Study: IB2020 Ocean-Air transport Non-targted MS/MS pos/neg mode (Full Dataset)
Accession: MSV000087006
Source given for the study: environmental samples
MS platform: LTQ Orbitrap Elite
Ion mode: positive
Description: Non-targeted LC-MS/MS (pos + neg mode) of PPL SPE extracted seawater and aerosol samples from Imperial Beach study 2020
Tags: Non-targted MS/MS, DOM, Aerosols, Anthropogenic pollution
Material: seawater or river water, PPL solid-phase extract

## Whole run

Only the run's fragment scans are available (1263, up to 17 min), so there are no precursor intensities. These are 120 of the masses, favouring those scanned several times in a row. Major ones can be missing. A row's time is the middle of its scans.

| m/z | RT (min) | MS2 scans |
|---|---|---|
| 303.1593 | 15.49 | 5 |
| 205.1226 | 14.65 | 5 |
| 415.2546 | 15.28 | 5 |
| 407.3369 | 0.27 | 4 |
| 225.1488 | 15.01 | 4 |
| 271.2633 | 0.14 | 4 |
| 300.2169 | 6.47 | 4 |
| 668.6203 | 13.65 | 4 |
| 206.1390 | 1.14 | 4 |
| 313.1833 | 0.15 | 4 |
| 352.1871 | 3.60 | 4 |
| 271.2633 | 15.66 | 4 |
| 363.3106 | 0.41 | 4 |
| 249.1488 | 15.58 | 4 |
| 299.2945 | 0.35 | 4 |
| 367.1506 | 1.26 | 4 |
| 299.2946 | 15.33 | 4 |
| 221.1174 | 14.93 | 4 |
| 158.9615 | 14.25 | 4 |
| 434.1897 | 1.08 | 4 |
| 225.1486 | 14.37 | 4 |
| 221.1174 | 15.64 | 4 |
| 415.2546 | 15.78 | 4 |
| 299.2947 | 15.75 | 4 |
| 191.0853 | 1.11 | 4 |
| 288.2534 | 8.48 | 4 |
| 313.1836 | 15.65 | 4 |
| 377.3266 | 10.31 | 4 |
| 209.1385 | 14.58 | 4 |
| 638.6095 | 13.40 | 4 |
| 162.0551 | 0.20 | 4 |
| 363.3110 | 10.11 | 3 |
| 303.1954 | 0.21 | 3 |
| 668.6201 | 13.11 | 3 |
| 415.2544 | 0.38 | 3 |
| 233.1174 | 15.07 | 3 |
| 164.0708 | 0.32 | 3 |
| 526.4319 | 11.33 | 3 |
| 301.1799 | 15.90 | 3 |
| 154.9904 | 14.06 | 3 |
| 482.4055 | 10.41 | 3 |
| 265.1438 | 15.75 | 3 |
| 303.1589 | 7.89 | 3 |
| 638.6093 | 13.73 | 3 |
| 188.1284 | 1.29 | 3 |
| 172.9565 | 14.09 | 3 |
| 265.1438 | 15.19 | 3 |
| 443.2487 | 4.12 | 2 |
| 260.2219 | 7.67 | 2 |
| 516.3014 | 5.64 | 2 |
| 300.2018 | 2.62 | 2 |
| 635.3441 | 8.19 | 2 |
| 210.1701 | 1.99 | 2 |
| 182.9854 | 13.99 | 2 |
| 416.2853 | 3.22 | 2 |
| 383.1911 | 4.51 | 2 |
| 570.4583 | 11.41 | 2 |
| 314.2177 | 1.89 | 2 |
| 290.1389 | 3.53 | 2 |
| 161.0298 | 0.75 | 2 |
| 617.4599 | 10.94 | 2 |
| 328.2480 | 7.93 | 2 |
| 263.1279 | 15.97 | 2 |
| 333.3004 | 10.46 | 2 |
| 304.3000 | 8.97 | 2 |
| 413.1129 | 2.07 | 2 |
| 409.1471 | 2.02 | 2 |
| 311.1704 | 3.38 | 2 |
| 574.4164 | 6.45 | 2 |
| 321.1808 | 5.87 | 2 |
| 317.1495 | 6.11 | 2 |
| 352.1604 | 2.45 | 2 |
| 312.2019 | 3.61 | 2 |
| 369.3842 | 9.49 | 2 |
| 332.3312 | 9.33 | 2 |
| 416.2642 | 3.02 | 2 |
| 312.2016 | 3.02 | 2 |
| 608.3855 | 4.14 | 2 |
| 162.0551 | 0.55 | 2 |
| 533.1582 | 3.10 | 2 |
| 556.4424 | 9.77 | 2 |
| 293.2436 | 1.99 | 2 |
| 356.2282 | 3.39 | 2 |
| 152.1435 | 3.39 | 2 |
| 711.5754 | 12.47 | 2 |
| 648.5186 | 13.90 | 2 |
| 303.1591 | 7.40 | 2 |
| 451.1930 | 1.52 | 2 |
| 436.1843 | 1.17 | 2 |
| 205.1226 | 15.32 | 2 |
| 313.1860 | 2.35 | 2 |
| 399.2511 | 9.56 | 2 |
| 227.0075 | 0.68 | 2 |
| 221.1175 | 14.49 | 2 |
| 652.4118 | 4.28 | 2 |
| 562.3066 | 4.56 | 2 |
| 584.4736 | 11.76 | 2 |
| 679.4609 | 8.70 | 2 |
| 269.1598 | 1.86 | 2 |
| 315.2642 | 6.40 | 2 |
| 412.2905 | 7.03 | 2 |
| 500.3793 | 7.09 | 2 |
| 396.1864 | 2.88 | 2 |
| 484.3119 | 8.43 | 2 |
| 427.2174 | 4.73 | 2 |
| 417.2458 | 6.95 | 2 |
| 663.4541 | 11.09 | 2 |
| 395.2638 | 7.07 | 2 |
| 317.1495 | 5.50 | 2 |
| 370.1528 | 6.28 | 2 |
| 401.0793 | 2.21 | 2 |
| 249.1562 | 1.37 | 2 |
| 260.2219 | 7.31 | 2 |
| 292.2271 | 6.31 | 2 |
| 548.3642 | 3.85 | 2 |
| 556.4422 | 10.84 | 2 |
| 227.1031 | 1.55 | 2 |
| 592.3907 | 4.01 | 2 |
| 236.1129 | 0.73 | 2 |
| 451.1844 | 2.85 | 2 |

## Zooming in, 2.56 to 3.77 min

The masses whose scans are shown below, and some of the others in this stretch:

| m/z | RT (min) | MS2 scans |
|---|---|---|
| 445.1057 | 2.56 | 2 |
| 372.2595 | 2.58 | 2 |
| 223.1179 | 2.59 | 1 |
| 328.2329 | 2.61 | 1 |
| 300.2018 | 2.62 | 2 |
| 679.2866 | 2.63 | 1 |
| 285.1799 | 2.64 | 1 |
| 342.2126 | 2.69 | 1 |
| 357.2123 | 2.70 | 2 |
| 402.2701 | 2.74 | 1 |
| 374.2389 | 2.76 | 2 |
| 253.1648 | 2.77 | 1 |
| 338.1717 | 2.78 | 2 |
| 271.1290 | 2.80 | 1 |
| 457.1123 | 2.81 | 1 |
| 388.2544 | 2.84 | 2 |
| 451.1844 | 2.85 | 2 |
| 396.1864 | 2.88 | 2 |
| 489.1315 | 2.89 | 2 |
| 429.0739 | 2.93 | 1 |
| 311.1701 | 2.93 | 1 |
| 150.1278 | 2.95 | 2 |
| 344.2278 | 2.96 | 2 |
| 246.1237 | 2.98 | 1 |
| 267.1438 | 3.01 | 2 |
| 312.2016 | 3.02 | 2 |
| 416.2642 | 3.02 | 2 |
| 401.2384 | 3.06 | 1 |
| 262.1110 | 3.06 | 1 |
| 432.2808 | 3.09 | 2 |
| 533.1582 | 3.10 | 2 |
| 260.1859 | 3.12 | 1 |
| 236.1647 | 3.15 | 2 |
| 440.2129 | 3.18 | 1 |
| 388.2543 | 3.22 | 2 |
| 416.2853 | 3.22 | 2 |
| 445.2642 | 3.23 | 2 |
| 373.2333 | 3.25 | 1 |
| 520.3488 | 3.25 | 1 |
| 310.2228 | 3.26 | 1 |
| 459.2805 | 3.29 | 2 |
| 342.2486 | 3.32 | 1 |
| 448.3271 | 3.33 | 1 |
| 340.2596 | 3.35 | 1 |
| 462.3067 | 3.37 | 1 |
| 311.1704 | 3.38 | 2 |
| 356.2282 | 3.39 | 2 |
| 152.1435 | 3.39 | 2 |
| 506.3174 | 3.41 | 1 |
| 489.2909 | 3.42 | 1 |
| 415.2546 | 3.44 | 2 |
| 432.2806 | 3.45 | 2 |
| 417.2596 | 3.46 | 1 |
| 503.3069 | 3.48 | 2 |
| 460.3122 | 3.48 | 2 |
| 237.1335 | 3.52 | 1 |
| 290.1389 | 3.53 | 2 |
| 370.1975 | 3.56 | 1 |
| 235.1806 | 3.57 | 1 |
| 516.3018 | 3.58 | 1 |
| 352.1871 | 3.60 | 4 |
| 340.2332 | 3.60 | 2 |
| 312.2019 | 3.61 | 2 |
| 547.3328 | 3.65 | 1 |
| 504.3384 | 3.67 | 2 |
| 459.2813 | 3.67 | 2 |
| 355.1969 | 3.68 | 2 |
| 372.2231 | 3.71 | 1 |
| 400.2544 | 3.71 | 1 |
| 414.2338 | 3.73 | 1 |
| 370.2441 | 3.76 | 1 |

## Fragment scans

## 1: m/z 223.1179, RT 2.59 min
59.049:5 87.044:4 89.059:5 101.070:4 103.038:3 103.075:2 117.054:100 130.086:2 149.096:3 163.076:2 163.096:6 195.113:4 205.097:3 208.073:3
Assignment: Likely formula C9H18O6 ([M+H]+, ion C9H19O6+).
Fragment ions: 163.096 C7H15O4+ (loss of C2H4O2); 117.054 C5H9O3+ (loss of C4H10O3); 89.059 C4H9O2+ (loss of C5H10O4); 87.044 C4H7O2+ (loss of C5H12O4); 59.049 C3H7O+ (loss of C6H12O5)
Structure candidates for C9H18O6 [M+H]+, most likely first: methyl 2-[2-[2-(2-hydroxyethoxy)ethoxy]ethoxy]acetate, COC(=O)COCCOCCOCCO 0.22; 2-[2-(2-hydroxyethoxy)ethoxy]ethyl 2-methoxyacetate, COCC(=O)OCCOCCOCCO 0.12; other 0.66

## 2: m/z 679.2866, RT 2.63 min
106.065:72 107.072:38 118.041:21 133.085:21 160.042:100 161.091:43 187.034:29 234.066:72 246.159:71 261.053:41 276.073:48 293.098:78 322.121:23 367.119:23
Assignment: Fragments with one fitting formula: 161.091 C6H13N2O3+, 133.085 C6H13O3+, 106.065 C7H8N+.

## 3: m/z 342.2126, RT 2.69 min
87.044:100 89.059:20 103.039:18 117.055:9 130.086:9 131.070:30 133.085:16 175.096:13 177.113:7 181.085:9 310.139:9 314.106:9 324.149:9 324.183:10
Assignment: Likely formula C14H28O8 ([M+NH4]+, ion C14H32NO8+).
Fragment ions: 181.085 C10H13O3+; 175.096 C8H15O4+; 133.085 C6H13O3+; 131.070 C6H11O3+; 117.055 C5H9O3+; 103.039 C4H7O3+; 89.059 C4H9O2+; 87.044 C4H7O2+
Structure candidates for C14H28O8 [M+NH4]+, most likely first: formylmethyl hexaethylene glycol, O=CCOCCOCCOCCOCCOCCOCCO 0.20; other 0.80

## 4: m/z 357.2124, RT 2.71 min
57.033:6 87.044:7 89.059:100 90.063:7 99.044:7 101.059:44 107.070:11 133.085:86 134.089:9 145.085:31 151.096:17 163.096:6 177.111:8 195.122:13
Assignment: Tentative formulas, best first: C15H33O9+ 0.61. Top candidate: [M+H]+ of C15H32O9. If C15H33O9+: fragment formulas: 195.122 C8H19O5+, 177.111 C8H17O4+, 163.096 C7H15O4+, 151.096 C6H15O4+, 145.085 C7H13O3+, 133.085 C6H13O3+, 107.070 C4H11O3+, 101.059 C5H9O2+, 99.044 C5H7O2+, 89.059 C4H9O2+, 87.044 C4H7O2+, 57.033 C3H5O+. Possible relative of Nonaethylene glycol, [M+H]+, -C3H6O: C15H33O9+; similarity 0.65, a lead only.

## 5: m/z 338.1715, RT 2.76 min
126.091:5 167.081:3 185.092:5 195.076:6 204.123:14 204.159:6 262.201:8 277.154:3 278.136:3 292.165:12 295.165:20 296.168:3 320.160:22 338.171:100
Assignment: Ion formula C16H24N3O5+; adduct and structure open.
Fragment ions: 338.171 C16H24N3O5+ precursor; 320.160 C16H22N3O4+ (loss of H2O); 295.165 C15H23N2O4+ (loss of HNCO); 292.165 C15H22N3O3+ (loss of CH2O2); 278.136 C15H20NO4+ (loss of CH4N2O); 277.154 C15H21N2O3+ (loss of CH3NO2); 204.123 C9H18NO4+ (loss of C7H6N2O); 195.076 C9H11N2O3+ (loss of C7H13NO2); 185.092 C8H13N2O3+ (loss of C8H11NO2); 167.081 C8H11N2O2+ (loss of C8H13NO3); 126.091 C7H12NO+

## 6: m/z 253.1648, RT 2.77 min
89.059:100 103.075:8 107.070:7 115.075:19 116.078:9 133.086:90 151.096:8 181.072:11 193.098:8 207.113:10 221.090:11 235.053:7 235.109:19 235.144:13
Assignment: Fragments with one fitting formula: 133.086 C6H13O3+, 107.070 C4H11O3+, 89.059 C4H9O2+. Tentative formulas, best first: C11H25O6+ 0.41.

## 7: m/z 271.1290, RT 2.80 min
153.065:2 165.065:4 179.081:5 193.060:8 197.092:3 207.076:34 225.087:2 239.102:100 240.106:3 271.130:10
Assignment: Likely formula C12H18N2O5 ([M+H]+, ion C12H19N2O5+).
Fragment ions: 271.130 C12H19N2O5+ precursor; 239.102 C11H15N2O4+ (loss of CH4O); 207.076 C10H11N2O3+; 193.060 C9H9N2O3+; 179.081 C9H11N2O2+ (loss of C3H8O3)
Structure candidates for C12H18N2O5 [M+H]+, most likely first: 2-(2-methoxyethoxy)-N-(2-methoxyethyl)-5-nitroaniline, COCCNc1cc([N+](=O)[O-])ccc1OCCOC 0.12; other 0.88

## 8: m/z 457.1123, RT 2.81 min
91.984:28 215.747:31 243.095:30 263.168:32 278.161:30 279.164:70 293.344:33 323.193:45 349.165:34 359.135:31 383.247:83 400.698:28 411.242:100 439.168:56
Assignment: Ion formula C17H22N4O9P+; adduct and structure open. A better scan would help confirm this.

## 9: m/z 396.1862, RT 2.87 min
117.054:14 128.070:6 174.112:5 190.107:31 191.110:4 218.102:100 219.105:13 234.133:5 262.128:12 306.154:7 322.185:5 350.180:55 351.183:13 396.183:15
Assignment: Ion formula C16H30NO10+; adduct and structure open. Likely class: Carboxylic acids and derivatives.
Fragment ions: 396.183 C16H30NO10+ precursor; 350.180 C15H28NO8+ (loss of CH2O2); 322.185 C14H28NO7+ (loss of C2H2O3); 306.154 C13H24NO7+ (loss of C3H6O3); 262.128 C11H20NO6+ (loss of C5H10O4); 234.133 C10H20NO5+ (loss of C6H10O5); 218.102 C9H16NO5+ (loss of C7H14O5); 190.107 C8H16NO4+; 174.112 C8H16NO3+; 128.070 C6H10NO2+; 117.054 C5H9O3+

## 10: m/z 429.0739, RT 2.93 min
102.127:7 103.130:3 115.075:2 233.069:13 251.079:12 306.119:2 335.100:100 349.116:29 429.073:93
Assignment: Neutral losses: SO3 to 349.116. Fragments with one fitting formula: 102.127 C6H16N+.

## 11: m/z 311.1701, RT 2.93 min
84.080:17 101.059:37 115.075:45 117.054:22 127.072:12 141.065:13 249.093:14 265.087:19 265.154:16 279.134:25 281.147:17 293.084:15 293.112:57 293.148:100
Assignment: Fragments with one fitting formula: 141.065 C6H9N2O2+, 117.054 C5H9O3+, 84.080 C5H10N+.

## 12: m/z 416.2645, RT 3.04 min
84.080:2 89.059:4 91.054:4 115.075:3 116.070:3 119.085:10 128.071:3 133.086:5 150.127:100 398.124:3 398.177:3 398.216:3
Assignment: Tentative formulas, best first: C21H38NO7+ 0.66. If C21H38NO7+: assigned ions: 150.127 C10H16N+, 133.086 C6H13O3+, 119.085 C9H11+, 89.059 C4H9O2+.

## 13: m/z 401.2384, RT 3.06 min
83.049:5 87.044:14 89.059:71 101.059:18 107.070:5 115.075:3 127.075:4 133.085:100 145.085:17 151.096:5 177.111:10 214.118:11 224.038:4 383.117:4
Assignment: Likely formula C17H36O10 ([M+H]+, ion C17H37O10+).
Fragment ions: 177.111 C8H17O4+; 151.096 C6H15O4+; 145.085 C7H13O3+; 133.085 C6H13O3+; 127.075 C7H11O2+; 107.070 C4H11O3+; 101.059 C5H9O2+; 89.059 C4H9O2+; 87.044 C4H7O2+; 83.049 C5H7O+
Structure candidates for C17H36O10 [M+H]+, most likely first: OCCOCCOCCOCCOCC(O)COCCOCCOCCO (in silico) 0.08; OCCOCCOCCOCCOCC(CO)OCCOCCOCCO (in silico) 0.03; other 0.89

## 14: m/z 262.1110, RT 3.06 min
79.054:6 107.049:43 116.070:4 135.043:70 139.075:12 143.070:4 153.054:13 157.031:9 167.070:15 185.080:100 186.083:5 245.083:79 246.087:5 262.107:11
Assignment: Ion formula C11H20NO4S+; adduct and structure open.
Fragment ions: 262.107 C11H20NO4S+ precursor; 245.083 C11H17O4S+ (loss of NH3); 185.080 C9H13O4+ (loss of C2H7NS); 167.070 C9H11O3+; 157.031 C7H9O2S+ (loss of C4H11NO2); 153.054 C8H9O3+; 139.075 C8H11O2+ (loss of C3H9NO2S); 135.043 C8H7O2+; 107.049 C7H7O+; 79.054 C6H7+ (loss of C5H13NO4S)

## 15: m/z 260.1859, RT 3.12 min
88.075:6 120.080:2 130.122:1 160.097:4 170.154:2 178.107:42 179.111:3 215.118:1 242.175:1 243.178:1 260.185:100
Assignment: Ion formula C13H26NO4+; adduct and structure open.
Fragment ions: 260.185 C13H26NO4+ precursor; 178.107 C7H16NO4+ (loss of C6H10); 170.154 C10H20NO+ (loss of C3H6O3); 160.097 C7H14NO3+ (loss of C6H12O); 120.080 C8H10N+; 88.075 C4H10NO+ (loss of C9H16O3)

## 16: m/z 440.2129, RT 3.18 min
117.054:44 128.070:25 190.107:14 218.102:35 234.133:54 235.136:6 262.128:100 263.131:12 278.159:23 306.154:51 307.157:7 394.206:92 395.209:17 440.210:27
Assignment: Likely formula C18H33NO11 ([M+H]+, ion C18H34NO11+).
Fragment ions: 440.210 C18H34NO11+ precursor; 394.206 C17H32NO9+ (loss of CH2O2); 306.154 C13H24NO7+ (loss of C5H10O4); 278.159 C12H24NO6+ (loss of C6H10O5); 262.128 C11H20NO6+ (loss of C7H14O5); 234.133 C10H20NO5+; 218.102 C9H16NO5+; 190.107 C8H16NO4+; 128.070 C6H10NO2+; 117.054 C5H9O3+

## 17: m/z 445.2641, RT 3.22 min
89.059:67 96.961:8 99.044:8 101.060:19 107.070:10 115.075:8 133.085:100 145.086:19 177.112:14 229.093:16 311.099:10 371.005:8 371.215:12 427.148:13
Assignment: Likely formula C19H40O11 ([M+H]+, ion C19H41O11+).
Fragment ions: 177.112 C8H17O4+; 145.086 C7H13O3+; 133.085 C6H13O3+; 115.075 C6H11O2+; 107.070 C4H11O3+; 101.060 C5H9O2+; 99.044 C5H7O2+; 89.059 C4H9O2+

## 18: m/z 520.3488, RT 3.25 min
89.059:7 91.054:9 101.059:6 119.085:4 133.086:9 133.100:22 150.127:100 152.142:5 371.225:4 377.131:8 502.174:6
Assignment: Tentative formulas, best first: C26H50NO9+ 0.74. If C26H50NO9+: assigned ions: 152.142 C10H18N+, 150.127 C10H16N+, 133.100 C10H13+, 133.086 C6H13O3+, 119.085 C9H11+, 101.059 C5H9O2+, 91.054 C7H7+, 89.059 C4H9O2+.

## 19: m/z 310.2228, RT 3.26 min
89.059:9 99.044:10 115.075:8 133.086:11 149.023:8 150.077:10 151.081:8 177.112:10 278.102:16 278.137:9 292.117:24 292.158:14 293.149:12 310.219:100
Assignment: Fragments with one fitting formula: 150.077 C6H8N5+, 133.086 C6H13O3+, 99.044 C5H7O2+, 89.059 C4H9O2+.

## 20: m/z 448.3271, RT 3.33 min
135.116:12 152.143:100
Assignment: Best ion formula, uncertain: C23H46NO7+.
Fragment ions: 152.143 C10H18N+; 135.116 C10H15+

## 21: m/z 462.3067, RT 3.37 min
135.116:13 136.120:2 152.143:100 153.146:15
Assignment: A weak lead: HexCer 17:1;O2, C23H43NO8, [M+H]+.
Fragment ions: 152.143 C10H18N+; 135.116 C10H15+

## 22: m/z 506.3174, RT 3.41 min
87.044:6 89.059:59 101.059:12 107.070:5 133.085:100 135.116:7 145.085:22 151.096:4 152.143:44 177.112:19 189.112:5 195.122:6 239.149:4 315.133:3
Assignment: Ion formula C21H48NO12+; adduct and structure open.
Fragment ions: 239.149 C10H23O6+; 195.122 C8H19O5+; 189.112 C9H17O4+; 177.112 C8H17O4+; 152.143 C10H18N+; 151.096 C6H15O4+; 145.085 C7H13O3+; 135.116 C10H15+; 133.085 C6H13O3+; 107.070 C4H11O3+; 101.059 C5H9O2+; 89.059 C4H9O2+; 87.044 C4H7O2+

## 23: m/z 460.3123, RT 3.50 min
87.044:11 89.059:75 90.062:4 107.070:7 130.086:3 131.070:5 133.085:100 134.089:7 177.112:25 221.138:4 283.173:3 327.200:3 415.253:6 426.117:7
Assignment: Tentatively PEG-10EO, CCOCCOCCOCCOCCOCCOCCOCCOCCOCCO (C20H42O10, [M+NH4]+). Likely class: Organooxygen compounds.
Fragment ions: 415.253 C18H39O10+ (loss of C2H7N); 177.112 C8H17O4+; 133.085 C6H13O3+; 131.070 C6H11O3+; 107.070 C4H11O3+; 89.059 C4H9O2+; 87.044 C4H7O2+
Structure candidates for C20H42O10 [M+NH4]+, most likely first: PEG-10EO, CCOCCOCCOCCOCCOCCOCCOCCOCCOCCO 0.54; other 0.46

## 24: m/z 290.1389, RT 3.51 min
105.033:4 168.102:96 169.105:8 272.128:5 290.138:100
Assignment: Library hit: Benzoylecgonine; C16H19NO4; [M+H]+; CN1C2CCC1C(C(=O)O)C(OC(=O)c1ccccc1)C2. Stereochemistry is not determined.
Fragment ions: 290.138 C16H20NO4+ precursor; 272.128 C16H18NO3+ (loss of H2O); 168.102 C9H14NO2+ from *C1CC2CCC(C1C(=O)O)N2C; 105.033 C7H5O+ benzoyl

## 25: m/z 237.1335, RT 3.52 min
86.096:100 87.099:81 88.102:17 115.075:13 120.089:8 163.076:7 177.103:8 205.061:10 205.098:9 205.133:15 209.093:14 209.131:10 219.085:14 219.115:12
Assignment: Fragments with one fitting formula: 115.075 C6H11O2+, 86.096 C5H12N+.

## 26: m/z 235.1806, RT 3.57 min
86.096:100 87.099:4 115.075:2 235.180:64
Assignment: Likely formula C14H22N2O ([M+H]+, ion C14H23N2O+).
Fragment ions: 235.180 C14H23N2O+ precursor; 86.096 C5H12N+ (loss of C9H11NO)

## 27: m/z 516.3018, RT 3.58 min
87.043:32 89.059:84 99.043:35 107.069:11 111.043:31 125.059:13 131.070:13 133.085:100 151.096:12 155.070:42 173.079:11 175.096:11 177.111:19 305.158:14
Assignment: Best ion formula, uncertain: C22H46NO12+.
Fragment ions: 177.111 C8H17O4+; 175.096 C8H15O4+; 173.079 C8H13O4+; 155.070 C8H11O3+; 151.096 C6H15O4+; 133.085 C6H13O3+; 131.070 C6H11O3+; 125.059 C7H9O2+; 111.043 C6H7O2+; 107.069 C4H11O3+; 99.043 C5H7O2+; 89.059 C4H9O2+; 87.043 C4H7O2+
Structure candidates for C22H42O12 [M+NH4]+, most likely first: OCCOCCOCCOCCOC1COC2C(OCCOCCOCCOCCO)COC12 0.28; O=C(CCCCC(=O)OCCOCCOCCOCCO)OCCOCCOCCOCCO 0.06; OCCOCCOCCOCCOCCOC1COC2C(OCCOCCOCCO)COC12 (in silico) 0.03; other 0.63

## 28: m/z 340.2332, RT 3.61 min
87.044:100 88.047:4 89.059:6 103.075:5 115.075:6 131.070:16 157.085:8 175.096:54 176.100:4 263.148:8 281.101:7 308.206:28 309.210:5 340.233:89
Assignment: Best ion formula, uncertain: C15H34NO7+. A better scan would help confirm this.
Fragment ions: 340.233 C15H34NO7+ precursor; 308.206 C14H30NO6+ (loss of CH4O); 263.148 C12H23O6+; 175.096 C8H15O4+; 157.085 C8H13O3+; 131.070 C6H11O3+; 115.075 C6H11O2+; 103.075 C5H11O2+; 89.059 C4H9O2+; 87.044 C4H7O2+

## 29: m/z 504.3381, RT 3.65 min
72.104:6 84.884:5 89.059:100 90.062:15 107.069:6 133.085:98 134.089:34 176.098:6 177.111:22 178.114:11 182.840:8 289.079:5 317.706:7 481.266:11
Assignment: Tentatively CCOCCOCCOCCOCCOCCOCCOCCOCCOCCOCCO (C22H46O11, [M+NH4]+). A better scan would help confirm this.
Fragment ions: 177.111 C8H17O4+; 133.085 C6H13O3+; 107.069 C4H11O3+; 89.059 C4H9O2+
Structure candidates for C22H46O11 [M+NH4]+, most likely first: CCOCCOCCOCCOCCOCCOCCOCCOCCOCCOCCO 0.58; OCCOCCOCCOCCOCCCCOCCOCCOCCOCCOCCO 0.03; other 0.39

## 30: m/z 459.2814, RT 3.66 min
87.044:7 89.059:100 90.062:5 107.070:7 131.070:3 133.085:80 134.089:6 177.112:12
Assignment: [M+H]+ of C20H42O11, probably decaethylene glycol, OCCOCCOCCOCCOCCOCCOCCOCCOCCOCCO.
Fragment ions: 177.112 C8H17O4+ from *CCOCCOCCOCCO; 133.085 C6H13O3+ from *CCOCCOCCO; 107.070 C4H11O3+ from *OCCOCCO; 89.059 C4H9O2+ from *CCOCCO; 87.044 C4H7O2+
Structure candidates for C20H42O11 [M+H]+, most likely first: decaethylene glycol, OCCOCCOCCOCCOCCOCCOCCOCCOCCOCCO 0.71; other 0.29

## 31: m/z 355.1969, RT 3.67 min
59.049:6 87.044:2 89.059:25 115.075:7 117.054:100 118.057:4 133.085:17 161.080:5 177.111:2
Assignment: Tentatively COC(=O)COCCOCCOCCOCCOCCOCCO (C15H30O9, [M+H]+).
Fragment ions: 161.080 C7H13O4+ (loss of C8H18O5); 133.085 C6H13O3+; 117.054 C5H9O3+; 115.075 C6H11O2+; 89.059 C4H9O2+; 59.049 C3H7O+
Structure candidates for C15H30O9 [M+H]+, most likely first: COC(=O)COCCOCCOCCOCCOCCOCCO 0.62; other 0.38

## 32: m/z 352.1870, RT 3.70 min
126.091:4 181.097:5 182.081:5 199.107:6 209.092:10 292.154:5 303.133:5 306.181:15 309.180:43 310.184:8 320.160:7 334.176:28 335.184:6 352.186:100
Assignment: Ion formula C17H26N3O5+; adduct and structure open.
Fragment ions: 352.186 C17H26N3O5+ precursor; 335.184 C17H25N3O4+•; 334.176 C17H24N3O4+ (loss of H2O); 320.160 C16H22N3O4+ (loss of CH4O); 309.180 C16H25N2O4+ (loss of HNCO); 306.181 C16H24N3O3+ (loss of CH2O2); 303.133 C16H19N2O4+; 292.154 C16H22NO4+ (loss of CH4N2O); 209.092 C10H13N2O3+ (loss of C7H13NO2); 199.107 C9H15N2O3+ (loss of C8H11NO2); 182.081 C9H12NO3+ (loss of C8H14N2O2); 181.097 C9H13N2O2+ (loss of C8H13NO3); 126.091 C7H12NO+

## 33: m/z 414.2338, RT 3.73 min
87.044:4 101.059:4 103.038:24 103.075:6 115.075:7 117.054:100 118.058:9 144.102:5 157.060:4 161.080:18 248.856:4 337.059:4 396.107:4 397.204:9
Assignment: Tentatively COC(=O)CCOCCOCCOCCOCCOCCOCC(=O)OC or a related isomer (C17H32O10, [M+NH4]+).
Fragment ions: 397.204 C17H33O10+ (loss of NH3); 161.080 C7H13O4+; 117.054 C5H9O3+; 115.075 C6H11O2+; 103.075 C5H11O2+; 103.038 C4H7O3+; 101.059 C5H9O2+; 87.044 C4H7O2+

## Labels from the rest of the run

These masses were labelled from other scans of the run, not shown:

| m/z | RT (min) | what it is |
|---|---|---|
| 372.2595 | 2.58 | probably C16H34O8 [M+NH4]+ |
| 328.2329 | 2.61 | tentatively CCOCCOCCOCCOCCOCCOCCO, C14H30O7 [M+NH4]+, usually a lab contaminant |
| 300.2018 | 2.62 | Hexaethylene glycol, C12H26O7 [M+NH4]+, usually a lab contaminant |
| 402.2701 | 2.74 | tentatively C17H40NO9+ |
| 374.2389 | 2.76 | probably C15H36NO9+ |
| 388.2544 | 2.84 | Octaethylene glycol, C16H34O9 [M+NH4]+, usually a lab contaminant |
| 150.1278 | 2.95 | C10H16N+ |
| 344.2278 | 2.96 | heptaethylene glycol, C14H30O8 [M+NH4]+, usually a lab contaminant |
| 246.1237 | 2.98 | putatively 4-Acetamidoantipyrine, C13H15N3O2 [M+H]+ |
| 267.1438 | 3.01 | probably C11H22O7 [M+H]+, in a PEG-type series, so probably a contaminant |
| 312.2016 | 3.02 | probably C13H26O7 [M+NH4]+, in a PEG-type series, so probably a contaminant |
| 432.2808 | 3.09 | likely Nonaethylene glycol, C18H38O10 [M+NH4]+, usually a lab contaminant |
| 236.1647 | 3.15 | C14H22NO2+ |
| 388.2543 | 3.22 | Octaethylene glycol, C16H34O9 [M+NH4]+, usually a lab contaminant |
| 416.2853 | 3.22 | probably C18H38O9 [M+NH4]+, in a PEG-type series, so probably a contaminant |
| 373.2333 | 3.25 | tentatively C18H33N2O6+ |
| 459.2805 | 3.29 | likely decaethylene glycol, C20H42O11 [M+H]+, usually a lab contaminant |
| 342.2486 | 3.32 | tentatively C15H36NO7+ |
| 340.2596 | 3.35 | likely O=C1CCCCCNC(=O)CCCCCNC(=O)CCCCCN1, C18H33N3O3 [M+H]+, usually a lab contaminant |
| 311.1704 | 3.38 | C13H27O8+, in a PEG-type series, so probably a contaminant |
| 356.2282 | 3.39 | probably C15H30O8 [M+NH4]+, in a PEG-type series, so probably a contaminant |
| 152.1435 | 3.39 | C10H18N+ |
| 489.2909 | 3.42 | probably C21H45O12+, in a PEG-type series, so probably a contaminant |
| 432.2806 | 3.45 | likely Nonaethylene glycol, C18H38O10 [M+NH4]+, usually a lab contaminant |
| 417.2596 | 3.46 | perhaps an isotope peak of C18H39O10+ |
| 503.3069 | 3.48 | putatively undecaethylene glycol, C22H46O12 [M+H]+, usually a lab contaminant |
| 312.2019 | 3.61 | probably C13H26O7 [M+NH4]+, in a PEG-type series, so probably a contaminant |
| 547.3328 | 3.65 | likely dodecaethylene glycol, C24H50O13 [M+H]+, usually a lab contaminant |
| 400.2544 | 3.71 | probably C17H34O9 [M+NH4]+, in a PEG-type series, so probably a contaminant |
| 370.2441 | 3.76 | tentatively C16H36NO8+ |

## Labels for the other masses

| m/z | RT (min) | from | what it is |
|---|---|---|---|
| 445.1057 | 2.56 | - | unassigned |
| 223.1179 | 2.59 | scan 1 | probably C9H18O6 [M+H]+, in a PEG-type series, so probably a contaminant |
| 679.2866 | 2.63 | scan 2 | unassigned |
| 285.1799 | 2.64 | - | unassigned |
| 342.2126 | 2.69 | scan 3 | probably C14H28O8 [M+NH4]+ |
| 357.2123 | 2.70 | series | likely an ethoxylated polymer, in a series with steps of C2H4O |
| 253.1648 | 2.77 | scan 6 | unassigned |
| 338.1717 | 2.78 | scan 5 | C16H24N3O5+ |
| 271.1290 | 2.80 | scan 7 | probably C12H18N2O5 [M+H]+ |
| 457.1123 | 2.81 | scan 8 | probably C17H22N4O9P+ |
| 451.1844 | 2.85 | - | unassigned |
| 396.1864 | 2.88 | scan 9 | C16H30NO10+ |
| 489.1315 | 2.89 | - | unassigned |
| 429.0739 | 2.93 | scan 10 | unassigned |
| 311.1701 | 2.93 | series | likely an ethoxylated polymer, in a series with steps of C2H4O |
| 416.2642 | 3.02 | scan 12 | unassigned |
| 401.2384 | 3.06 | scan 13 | probably C17H36O10 [M+H]+, in a PEG-type series, so probably a contaminant |
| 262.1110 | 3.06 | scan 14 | C11H20NO4S+ |
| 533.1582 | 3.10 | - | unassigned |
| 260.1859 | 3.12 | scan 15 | C13H26NO4+ |
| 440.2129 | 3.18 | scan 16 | probably C18H33NO11 [M+H]+ |
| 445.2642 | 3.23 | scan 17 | probably C19H40O11 [M+H]+, in a PEG-type series, so probably a contaminant |
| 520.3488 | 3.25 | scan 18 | unassigned |
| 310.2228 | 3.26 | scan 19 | unassigned |
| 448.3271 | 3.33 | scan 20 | tentatively C23H46NO7+ |
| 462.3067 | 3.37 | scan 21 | tentatively HexCer 17:1;O2, C23H43NO8 [M+H]+ |
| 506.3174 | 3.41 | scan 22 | C21H48NO12+ |
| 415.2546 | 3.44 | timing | probably [M+H]+ of the molecule that gives 432.2806 (likely Nonaethylene glycol), usually a lab contaminant |
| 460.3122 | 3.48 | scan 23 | tentatively PEG-10EO, C20H42O10 [M+NH4]+, usually a lab contaminant |
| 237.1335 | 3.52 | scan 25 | unassigned |
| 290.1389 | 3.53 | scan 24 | putatively Benzoylecgonine, C16H19NO4 [M+H]+ |
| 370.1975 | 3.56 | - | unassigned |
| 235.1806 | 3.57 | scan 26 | probably C14H22N2O [M+H]+ |
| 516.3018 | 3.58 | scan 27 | tentatively C22H46NO12+ |
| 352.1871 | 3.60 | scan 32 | C17H26N3O5+ |
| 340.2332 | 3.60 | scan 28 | tentatively C15H34NO7+ |
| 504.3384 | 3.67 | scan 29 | tentatively CCOCCOCCOCCOCCOCCOCCOCCOCCOCCOCCO, C22H46O11 [M+NH4]+, usually a lab contaminant |
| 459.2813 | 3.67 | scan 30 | likely decaethylene glycol, C20H42O11 [M+H]+, usually a lab contaminant |
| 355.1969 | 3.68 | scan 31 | tentatively COC(=O)COCCOCCOCCOCCOCCOCCO, C15H30O9 [M+H]+, usually a lab contaminant |
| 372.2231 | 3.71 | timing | probably [M+NH4]+ of the molecule that gives 355.1969 (tentatively COC(=O)COCCOCCOCCOCCOCCOCCO), usually a lab contaminant |
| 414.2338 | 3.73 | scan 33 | tentatively COC(=O)CCOCCOCCOCCOCCOCCOCC(=O)OC or an isomer, C17H32O10 [M+NH4]+, usually a lab contaminant |

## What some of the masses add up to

- At 3.45 min, 2 masses probably come from one molecule, likely Nonaethylene glycol (C18H38O10), usually a lab contaminant: 432.2806 [M+NH4]+ and 415.2546 [M+H]+.
- At 3.68 min, 2 masses probably come from one molecule, tentatively COC(=O)COCCOCCOCCOCCOCCOCCO (C15H30O9), usually a lab contaminant: 355.1969 [M+H]+ and 372.2231 [M+NH4]+.